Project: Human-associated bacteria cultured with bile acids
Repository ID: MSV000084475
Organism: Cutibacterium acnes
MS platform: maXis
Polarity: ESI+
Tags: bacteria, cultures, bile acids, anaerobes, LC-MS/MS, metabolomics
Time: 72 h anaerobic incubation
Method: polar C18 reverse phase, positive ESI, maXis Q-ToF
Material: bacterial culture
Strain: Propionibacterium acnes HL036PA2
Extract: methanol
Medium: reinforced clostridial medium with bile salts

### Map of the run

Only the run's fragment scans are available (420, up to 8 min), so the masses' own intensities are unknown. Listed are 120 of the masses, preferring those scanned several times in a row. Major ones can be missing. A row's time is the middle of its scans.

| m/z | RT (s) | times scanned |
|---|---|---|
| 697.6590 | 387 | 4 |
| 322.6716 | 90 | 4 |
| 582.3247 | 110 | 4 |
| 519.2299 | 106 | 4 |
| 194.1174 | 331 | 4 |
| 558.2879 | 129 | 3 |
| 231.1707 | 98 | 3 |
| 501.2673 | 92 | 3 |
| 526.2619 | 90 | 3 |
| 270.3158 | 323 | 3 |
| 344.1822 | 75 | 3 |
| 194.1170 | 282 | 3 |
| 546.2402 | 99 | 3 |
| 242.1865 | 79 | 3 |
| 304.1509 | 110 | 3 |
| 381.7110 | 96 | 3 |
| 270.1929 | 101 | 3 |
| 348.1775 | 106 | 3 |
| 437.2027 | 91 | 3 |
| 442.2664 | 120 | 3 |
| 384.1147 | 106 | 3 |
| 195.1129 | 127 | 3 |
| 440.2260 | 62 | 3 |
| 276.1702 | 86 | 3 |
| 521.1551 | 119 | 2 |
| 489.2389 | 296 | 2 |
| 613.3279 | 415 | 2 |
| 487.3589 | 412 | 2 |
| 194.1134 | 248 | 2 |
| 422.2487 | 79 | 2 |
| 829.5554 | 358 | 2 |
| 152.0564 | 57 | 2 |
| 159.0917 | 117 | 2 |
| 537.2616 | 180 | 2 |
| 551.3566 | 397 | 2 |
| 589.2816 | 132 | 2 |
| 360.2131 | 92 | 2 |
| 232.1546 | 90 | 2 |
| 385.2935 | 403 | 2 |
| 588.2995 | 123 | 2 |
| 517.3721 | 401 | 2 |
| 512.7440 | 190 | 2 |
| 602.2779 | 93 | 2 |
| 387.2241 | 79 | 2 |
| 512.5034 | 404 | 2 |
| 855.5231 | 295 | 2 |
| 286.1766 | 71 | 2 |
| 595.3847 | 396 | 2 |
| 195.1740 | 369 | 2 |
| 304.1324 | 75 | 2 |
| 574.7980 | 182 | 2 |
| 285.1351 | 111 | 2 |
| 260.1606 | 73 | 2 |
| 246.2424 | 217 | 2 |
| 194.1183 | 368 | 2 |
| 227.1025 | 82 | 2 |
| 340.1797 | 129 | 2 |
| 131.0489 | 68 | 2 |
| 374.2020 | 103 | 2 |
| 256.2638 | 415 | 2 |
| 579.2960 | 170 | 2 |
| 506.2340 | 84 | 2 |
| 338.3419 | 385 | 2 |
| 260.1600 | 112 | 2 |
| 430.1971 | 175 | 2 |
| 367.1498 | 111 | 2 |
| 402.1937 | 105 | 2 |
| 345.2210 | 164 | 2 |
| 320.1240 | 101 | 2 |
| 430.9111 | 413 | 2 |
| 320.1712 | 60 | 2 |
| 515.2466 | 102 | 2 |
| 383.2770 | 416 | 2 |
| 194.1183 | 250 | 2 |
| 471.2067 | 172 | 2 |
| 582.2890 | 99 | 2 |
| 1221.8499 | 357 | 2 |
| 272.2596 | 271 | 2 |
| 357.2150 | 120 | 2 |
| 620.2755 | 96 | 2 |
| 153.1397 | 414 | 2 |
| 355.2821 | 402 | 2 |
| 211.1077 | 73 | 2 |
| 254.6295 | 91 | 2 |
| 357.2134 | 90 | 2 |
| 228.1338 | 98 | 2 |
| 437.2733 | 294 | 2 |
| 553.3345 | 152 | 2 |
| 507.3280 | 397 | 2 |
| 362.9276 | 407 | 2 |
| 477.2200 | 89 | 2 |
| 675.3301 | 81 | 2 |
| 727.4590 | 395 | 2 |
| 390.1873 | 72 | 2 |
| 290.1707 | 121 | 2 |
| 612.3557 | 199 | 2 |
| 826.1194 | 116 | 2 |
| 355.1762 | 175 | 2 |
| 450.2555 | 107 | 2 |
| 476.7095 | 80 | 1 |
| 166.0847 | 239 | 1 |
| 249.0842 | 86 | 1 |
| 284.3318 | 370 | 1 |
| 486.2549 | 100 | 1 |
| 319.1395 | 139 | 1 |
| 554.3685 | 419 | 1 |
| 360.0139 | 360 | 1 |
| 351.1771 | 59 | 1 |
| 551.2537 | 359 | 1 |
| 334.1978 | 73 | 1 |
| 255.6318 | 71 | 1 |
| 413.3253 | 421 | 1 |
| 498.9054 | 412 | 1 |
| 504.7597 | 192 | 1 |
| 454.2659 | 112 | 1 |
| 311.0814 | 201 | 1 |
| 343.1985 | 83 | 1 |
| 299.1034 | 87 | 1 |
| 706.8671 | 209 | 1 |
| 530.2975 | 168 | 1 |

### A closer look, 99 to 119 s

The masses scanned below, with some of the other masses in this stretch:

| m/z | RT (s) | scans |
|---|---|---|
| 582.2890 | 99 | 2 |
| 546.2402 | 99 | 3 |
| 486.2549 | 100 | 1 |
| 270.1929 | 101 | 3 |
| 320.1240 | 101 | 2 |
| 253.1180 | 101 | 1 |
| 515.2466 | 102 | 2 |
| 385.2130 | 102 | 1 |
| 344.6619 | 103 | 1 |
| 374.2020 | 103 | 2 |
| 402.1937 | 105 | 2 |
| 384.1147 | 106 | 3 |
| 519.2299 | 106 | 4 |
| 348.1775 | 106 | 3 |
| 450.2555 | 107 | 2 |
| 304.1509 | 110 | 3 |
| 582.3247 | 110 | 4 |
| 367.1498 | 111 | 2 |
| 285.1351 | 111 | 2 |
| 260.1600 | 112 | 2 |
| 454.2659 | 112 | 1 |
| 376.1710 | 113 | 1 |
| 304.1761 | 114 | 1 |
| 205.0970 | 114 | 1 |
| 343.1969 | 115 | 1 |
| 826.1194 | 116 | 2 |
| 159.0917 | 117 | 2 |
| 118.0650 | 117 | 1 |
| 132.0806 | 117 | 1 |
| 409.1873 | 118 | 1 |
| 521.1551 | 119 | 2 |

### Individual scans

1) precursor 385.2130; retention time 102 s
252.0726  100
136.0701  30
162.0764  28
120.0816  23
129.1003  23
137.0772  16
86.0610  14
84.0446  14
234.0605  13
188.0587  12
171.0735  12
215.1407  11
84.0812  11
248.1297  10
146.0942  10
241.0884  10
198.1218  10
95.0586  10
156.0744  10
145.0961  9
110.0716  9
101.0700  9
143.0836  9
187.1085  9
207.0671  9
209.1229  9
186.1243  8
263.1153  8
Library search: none. Formula: undetermined. Small ions: 120.0816 C8H10N+, 101.0700 C4H9N2O+, 86.0610 C4H8NO+, 84.0812 C5H10N+, 84.0446 C4H6NO+. Possible markers: 120.0816 (phenylalanine immonium).

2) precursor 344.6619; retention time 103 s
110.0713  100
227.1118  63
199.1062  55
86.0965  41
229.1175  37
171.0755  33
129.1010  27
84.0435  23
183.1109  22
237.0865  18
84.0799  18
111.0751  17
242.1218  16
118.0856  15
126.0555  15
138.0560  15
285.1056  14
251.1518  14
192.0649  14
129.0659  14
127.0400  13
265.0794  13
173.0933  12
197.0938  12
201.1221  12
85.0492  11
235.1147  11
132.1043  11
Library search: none. Formula: undetermined. Small ions: 126.0555 C6H8NO2+, 118.0856 C5H12NO2+, 86.0965 C5H12N+, 84.0799 C5H10N+, 84.0435 C4H6NO+. Possible markers: 86.0965 (leucine or isoleucine immonium), 84.0799 (lysine or pipecolate immonium), 84.0435 (glutamate or glutamine fragment).

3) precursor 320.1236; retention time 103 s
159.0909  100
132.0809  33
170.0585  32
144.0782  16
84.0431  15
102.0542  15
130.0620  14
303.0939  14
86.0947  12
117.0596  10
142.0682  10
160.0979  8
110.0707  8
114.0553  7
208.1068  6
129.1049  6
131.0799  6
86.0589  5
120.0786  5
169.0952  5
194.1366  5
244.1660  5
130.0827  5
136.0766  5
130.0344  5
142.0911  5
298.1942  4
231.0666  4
C15H18N3O5+; most likely C15H17N3O5 as [M+H]+. No structure assigned. (p = 0.83). Class: Carboxylic acids and derivatives. A better scan would help confirm this.
Possible structures for C15H17N3O5 [M+H]+ (probability):
Tryptophyl-Aspartate, NC(Cc1c[nH]c2ccccc12)C(=O)NC(CC(=O)O)C(=O)O 0.31
CC(NC(=O)C(N)Cc1c[nH]c2ccccc12)(C(=O)O)C(=O)O (in silico) 0.05
aspartyltryptophan, NC(CC(=O)O)C(=O)NC(Cc1c[nH]c2ccccc12)C(=O)O 0.03
not listed 0.61

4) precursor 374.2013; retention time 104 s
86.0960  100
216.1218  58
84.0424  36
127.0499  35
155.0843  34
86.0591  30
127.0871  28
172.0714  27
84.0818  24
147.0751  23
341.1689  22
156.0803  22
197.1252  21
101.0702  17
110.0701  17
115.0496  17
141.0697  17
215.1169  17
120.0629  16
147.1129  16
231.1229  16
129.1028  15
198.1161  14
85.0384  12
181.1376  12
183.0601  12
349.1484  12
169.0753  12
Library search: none. Formula: undetermined. Small ions: 172.0714 C6H10N3O3+, 127.0871 C6H11N2O+, 127.0499 C5H7N2O2+, 86.0960 C5H12N+, 86.0591 C4H8NO+. Possible markers: 86.0960 (leucine or isoleucine immonium).

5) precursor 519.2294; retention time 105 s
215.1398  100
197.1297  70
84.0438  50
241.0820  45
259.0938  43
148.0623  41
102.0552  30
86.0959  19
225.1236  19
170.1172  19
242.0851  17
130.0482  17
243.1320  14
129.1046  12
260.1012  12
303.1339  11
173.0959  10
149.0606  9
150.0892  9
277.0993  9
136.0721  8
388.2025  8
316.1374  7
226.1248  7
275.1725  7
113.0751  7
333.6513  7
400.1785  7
C21H35N4O11+; most likely C21H34N4O11 as [M+H]+. No structure assigned. A better scan would help confirm this. (p = 0.91).
Possible structures for C21H34N4O11 [M+H]+ (probability):
CC(C)CC(NC(=O)C(N)CCC(=O)O)C(=O)NC(CCC(=O)O)C(=O)NC(CCC(=O)O)C(=O)O (in silico) 0.08
CCC(C)C(NC(=O)C(N)CCC(=O)O)C(=O)NC(CCC(=O)O)C(=O)NC(CCC(=O)O)C(=O)O (in silico) 0.04
not listed 0.88

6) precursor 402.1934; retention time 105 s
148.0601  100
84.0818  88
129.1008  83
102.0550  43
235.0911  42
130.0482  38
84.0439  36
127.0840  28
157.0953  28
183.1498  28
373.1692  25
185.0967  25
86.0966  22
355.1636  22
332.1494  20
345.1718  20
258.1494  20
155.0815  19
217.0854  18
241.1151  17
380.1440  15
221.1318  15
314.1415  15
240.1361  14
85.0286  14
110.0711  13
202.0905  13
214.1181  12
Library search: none. Formula: undetermined. Small ions: 110.0711 C5H8N3+, 102.0550 C4H8NO2+, 86.0966 C5H12N+, 85.0286 C4H5O2+, 84.0439 C4H6NO+. Possible markers: 86.0966 (leucine or isoleucine immonium), 84.0439 (glutamate or glutamine fragment).

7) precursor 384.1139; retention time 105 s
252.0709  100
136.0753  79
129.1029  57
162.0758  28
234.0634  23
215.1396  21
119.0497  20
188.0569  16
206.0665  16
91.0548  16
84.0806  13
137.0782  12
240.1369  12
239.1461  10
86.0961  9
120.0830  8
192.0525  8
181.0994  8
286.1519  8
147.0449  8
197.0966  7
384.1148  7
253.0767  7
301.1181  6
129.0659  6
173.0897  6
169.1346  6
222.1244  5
Likely S-N6-succinyladenosine, O=C(O)CC(Nc1ncnc2c1ncn2C1OC(CO)C(O)C1O)C(=O)O (C14H17N5O8, [M+H]+). (p = 0.78). Class: Purine nucleosides.
Possible structures for C14H17N5O8 [M+H]+ (probability):
S-N6-succinyladenosine, O=C(O)CC(Nc1ncnc2c1ncn2C1OC(CO)C(O)C1O)C(=O)O 0.78
not listed 0.22

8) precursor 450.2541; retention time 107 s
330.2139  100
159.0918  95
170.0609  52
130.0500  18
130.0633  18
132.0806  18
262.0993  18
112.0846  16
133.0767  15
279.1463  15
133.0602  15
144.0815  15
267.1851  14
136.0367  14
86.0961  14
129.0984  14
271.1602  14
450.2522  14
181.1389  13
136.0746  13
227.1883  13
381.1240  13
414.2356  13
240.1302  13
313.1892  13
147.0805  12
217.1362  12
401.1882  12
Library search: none. Formula: undetermined. Small ions: 159.0918 C10H11N2+, 144.0815 C10H10N+, 132.0806 C9H10N+, 130.0500 C5H8NO3+, 86.0961 C5H12N+. Possible markers: 159.0918 (tryptophan immonium).

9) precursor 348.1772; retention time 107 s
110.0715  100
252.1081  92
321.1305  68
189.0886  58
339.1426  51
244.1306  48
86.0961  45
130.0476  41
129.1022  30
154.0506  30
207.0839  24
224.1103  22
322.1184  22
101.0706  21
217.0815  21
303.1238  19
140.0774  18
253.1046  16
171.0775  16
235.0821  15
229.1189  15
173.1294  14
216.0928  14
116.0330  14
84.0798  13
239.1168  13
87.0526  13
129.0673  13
Ion formula probably C14H26N3O7+. A better scan would help confirm this. (p = 0.76)

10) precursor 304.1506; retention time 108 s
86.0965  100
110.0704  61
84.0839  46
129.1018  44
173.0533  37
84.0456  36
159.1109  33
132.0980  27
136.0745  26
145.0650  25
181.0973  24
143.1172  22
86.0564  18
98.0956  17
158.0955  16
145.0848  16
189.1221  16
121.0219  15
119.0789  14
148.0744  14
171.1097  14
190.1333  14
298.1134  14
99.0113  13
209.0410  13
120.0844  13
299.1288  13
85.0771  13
Composition C12H22N3O6+; not identified further. A better scan would help confirm this.

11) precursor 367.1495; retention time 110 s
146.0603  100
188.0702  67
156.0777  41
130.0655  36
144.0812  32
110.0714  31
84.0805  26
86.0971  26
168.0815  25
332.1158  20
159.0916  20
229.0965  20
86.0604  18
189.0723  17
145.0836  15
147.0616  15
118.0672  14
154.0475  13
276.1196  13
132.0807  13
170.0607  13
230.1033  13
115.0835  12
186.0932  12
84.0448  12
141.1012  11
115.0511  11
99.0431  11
Assigned product ions: 188.0702 C11H10NO2+, 146.0603 C9H8NO+, 130.0655 C9H8N+. [M+H]+ of C17H22N2O7; probably 1-beta-D-Glucopyranosyl-L-tryptophan, NC(Cc1cn(C2OC(CO)C(O)C(O)C2O)c2ccccc12)C(=O)O or a near isomer. (p = 0.80).
Possible structures for C17H22N2O7 [M+H]+ (probability):
1-beta-D-Glucopyranosyl-L-tryptophan, NC(Cc1cn(C2OC(CO)C(O)C(O)C2O)c2ccccc12)C(=O)O 0.32
Tryptophan 2-C-mannoside, NC(Cc1c(C2OC(CO)C(O)C(O)C2O)[nH]c2ccccc12)C(=O)O 0.25
NC(Cc1c[nH]c2ccccc12)C(=O)OC1C(O)OC(CO)C(O)C1O 0.05
O=C(O)C(Cc1c[nH]c2ccccc12)NC1OC(CO)C(O)C(O)C1O 0.03
not listed 0.35

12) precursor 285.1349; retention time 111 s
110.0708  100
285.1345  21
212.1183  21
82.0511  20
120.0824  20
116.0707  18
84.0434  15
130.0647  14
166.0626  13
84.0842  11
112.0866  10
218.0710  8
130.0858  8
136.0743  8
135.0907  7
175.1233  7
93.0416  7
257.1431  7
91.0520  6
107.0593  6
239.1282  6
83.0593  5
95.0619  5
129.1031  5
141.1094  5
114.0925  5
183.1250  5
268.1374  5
Peaks explained: 212.1183 C13H14N3+, 116.0707 C5H10NO2+, 110.0708 C5H8N3+. Ion formula probably C15H17N4O2+. (p = 0.58). Class: Carboxylic acids and derivatives.
Possible structures for C15H16N4O2 [M+H]+ (probability):
CYCLO(-HIS-PHE), O=C1NC(Cc2cnc[nH]2)C(=O)NC1Cc1ccccc1 0.38
not listed 0.62

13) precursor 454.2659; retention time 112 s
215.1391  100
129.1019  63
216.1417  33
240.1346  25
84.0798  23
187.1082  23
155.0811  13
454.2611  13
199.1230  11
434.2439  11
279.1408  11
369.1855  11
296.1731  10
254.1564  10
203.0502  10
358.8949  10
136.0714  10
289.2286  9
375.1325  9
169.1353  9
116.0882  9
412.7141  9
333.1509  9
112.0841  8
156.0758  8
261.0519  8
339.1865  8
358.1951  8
C21H36N5O6+; most likely C21H35N5O6 as [M+H]+. No structure assigned. (p = 0.91). Class: Polypeptides. A better scan would help confirm this.
Possible structures for C21H35N5O6 [M+H]+ (probability):
CC(C)C(NC(=O)C1CCCN1C(=O)C(CCCCN)NC(=O)C1CCC(=O)N1)C(=O)O (in silico) 0.20
not listed 0.80

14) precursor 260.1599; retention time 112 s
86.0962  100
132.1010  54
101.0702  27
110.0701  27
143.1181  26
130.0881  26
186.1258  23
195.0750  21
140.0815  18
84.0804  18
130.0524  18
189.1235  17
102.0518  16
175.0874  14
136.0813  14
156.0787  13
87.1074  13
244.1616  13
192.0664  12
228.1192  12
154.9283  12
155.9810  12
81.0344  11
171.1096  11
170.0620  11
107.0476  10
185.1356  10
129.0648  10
Fragment formulas: 143.1181 C7H15N2O+, 132.1010 C6H14NO2+, 101.0702 C4H9N2O+, 86.0962 C5H12N+. Ion formula probably C11H22N3O4+. (p = 0.81). Class: Carboxylic acids and derivatives.
Possible structures for C11H21N3O4 [M+H]+ (probability):
Gly-Ala-Ile, CCC(C)C(NC(=O)C(C)NC(=O)CN)C(=O)O 0.14
Ala-Gly-Ile, CCC(C)C(NC(=O)CNC(=O)C(C)N)C(=O)O 0.10
not listed 0.76

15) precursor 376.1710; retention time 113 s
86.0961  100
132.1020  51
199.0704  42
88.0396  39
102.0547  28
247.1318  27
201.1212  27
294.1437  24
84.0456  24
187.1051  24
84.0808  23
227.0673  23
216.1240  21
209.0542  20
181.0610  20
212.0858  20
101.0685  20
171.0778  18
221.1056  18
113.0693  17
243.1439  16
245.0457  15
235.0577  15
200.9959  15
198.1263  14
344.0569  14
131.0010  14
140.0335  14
Peaks explained: 199.0704 C8H11N2O4+, 132.1020 C6H14NO2+, 88.0396 C3H6NO2+, 86.0961 C5H12N+. C15H26N3O8+; most likely C15H25N3O8 as [M+H]+. No structure assigned. (p = 0.82).
Possible structures for C15H25N3O8 [M+H]+ (probability):
Glu-Asp-Leu, CC(C)CC(NC(=O)C(CC(=O)O)NC(=O)C(N)CCC(=O)O)C(=O)O 0.19
Glu-Asp-Ile, CCC(C)C(NC(=O)C(CC(=O)O)NC(=O)C(N)CCC(=O)O)C(=O)O 0.14
Asp-Glu-Ile, CCC(C)C(NC(=O)C(CCC(=O)O)NC(=O)C(N)CC(=O)O)C(=O)O 0.11
Asp-Glu-Leu, CC(C)CC(NC(=O)C(CCC(=O)O)NC(=O)C(N)CC(=O)O)C(=O)O 0.08
Leu-Asp-Glu, CC(C)CC(N)C(=O)NC(CC(=O)O)C(=O)NC(CCC(=O)O)C(=O)O 0.03
not listed 0.45

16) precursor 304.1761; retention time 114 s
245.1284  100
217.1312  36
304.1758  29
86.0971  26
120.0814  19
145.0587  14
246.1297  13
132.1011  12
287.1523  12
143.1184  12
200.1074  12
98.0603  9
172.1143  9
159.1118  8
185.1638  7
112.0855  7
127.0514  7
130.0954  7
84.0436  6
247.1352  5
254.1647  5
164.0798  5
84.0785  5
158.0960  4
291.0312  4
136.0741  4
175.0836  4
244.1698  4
Assigned ions: 245.1284 C14H17N2O2+, 200.1074 C13H14NO+, 143.1184 C7H15N2O+, 132.1011 C6H14NO2+, 120.0814 C8H10N+, 86.0971 C5H12N+. [M+H]+ of C15H21N5O2; probably N=C(N)NCCCC1NC(=O)C(Cc2ccccc2)NC1=O or a near isomer. (p = 0.73) Class: Carboxylic acids and derivatives.

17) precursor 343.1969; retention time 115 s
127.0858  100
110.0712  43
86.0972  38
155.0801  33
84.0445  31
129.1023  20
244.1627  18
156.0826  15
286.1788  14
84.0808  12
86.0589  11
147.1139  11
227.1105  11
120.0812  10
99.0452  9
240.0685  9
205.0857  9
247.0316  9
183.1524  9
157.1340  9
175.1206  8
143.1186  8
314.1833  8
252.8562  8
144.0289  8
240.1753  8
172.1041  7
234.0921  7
Ion formula probably C15H27N4O5+. A better scan would help confirm this. (p = 0.75)

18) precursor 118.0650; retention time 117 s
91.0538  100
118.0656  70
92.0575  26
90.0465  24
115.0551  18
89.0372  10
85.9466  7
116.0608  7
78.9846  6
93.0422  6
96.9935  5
Composition C8H8N+; not identified further. A better scan would help confirm this. (p = 0.98)

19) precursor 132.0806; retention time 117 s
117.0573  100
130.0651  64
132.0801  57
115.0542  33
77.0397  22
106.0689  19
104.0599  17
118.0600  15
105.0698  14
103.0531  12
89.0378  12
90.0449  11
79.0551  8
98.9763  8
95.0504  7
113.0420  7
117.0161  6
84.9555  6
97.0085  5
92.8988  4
Composition C9H10N+; not identified further. A better scan would help confirm this.

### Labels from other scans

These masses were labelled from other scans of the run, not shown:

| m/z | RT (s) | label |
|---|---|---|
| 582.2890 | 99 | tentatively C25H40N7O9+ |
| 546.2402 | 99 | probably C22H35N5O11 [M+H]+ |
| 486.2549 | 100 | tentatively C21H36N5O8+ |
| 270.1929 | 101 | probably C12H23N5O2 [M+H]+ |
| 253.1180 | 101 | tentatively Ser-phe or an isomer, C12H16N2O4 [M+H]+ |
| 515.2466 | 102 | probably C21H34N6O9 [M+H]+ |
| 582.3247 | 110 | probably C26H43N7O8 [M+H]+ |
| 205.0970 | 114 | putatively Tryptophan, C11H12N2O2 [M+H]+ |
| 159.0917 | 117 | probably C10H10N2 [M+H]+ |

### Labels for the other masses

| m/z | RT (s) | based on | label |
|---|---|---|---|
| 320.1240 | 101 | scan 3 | probably C15H17N3O5 [M+H]+ |
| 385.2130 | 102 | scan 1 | unlabelled |
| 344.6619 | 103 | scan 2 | unlabelled |
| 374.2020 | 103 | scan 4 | unlabelled |
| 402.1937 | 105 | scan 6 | unlabelled |
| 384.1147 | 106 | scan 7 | likely S-N6-succinyladenosine, C14H17N5O8 [M+H]+ |
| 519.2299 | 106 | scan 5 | probably C21H34N4O11 [M+H]+ |
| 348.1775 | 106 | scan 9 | tentatively C14H26N3O7+ |
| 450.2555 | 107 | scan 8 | unlabelled |
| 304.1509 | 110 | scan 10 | probably C12H22N3O6+ |
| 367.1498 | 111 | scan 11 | likely 1-beta-D-Glucopyranosyl-L-tryptophan or an isomer, C17H22N2O7 [M+H]+ |
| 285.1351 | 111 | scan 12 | tentatively C15H17N4O2+ |
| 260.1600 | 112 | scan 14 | tentatively C11H22N3O4+ |
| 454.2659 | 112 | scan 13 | probably C21H35N5O6 [M+H]+ |
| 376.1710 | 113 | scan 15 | probably C15H25N3O8 [M+H]+ |
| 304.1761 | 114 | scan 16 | likely N=C(N)NCCCC1NC(=O)C(Cc2ccccc2)NC1=O or an isomer, C15H21N5O2 [M+H]+ |
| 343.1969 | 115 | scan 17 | tentatively C15H27N4O5+ |
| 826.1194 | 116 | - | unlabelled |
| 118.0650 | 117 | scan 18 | probably C8H8N+ |
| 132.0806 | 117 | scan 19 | probably C9H10N+ |
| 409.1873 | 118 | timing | probably [2M+H]+ of the molecule that gives 205.0970 (putatively Tryptophan) |
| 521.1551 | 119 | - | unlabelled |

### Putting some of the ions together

- At 114 s, 2 masses probably come from one molecule, putatively Tryptophan (C11H12N2O2): 205.0970 [M+H]+ and 409.1873 [2M+H]+.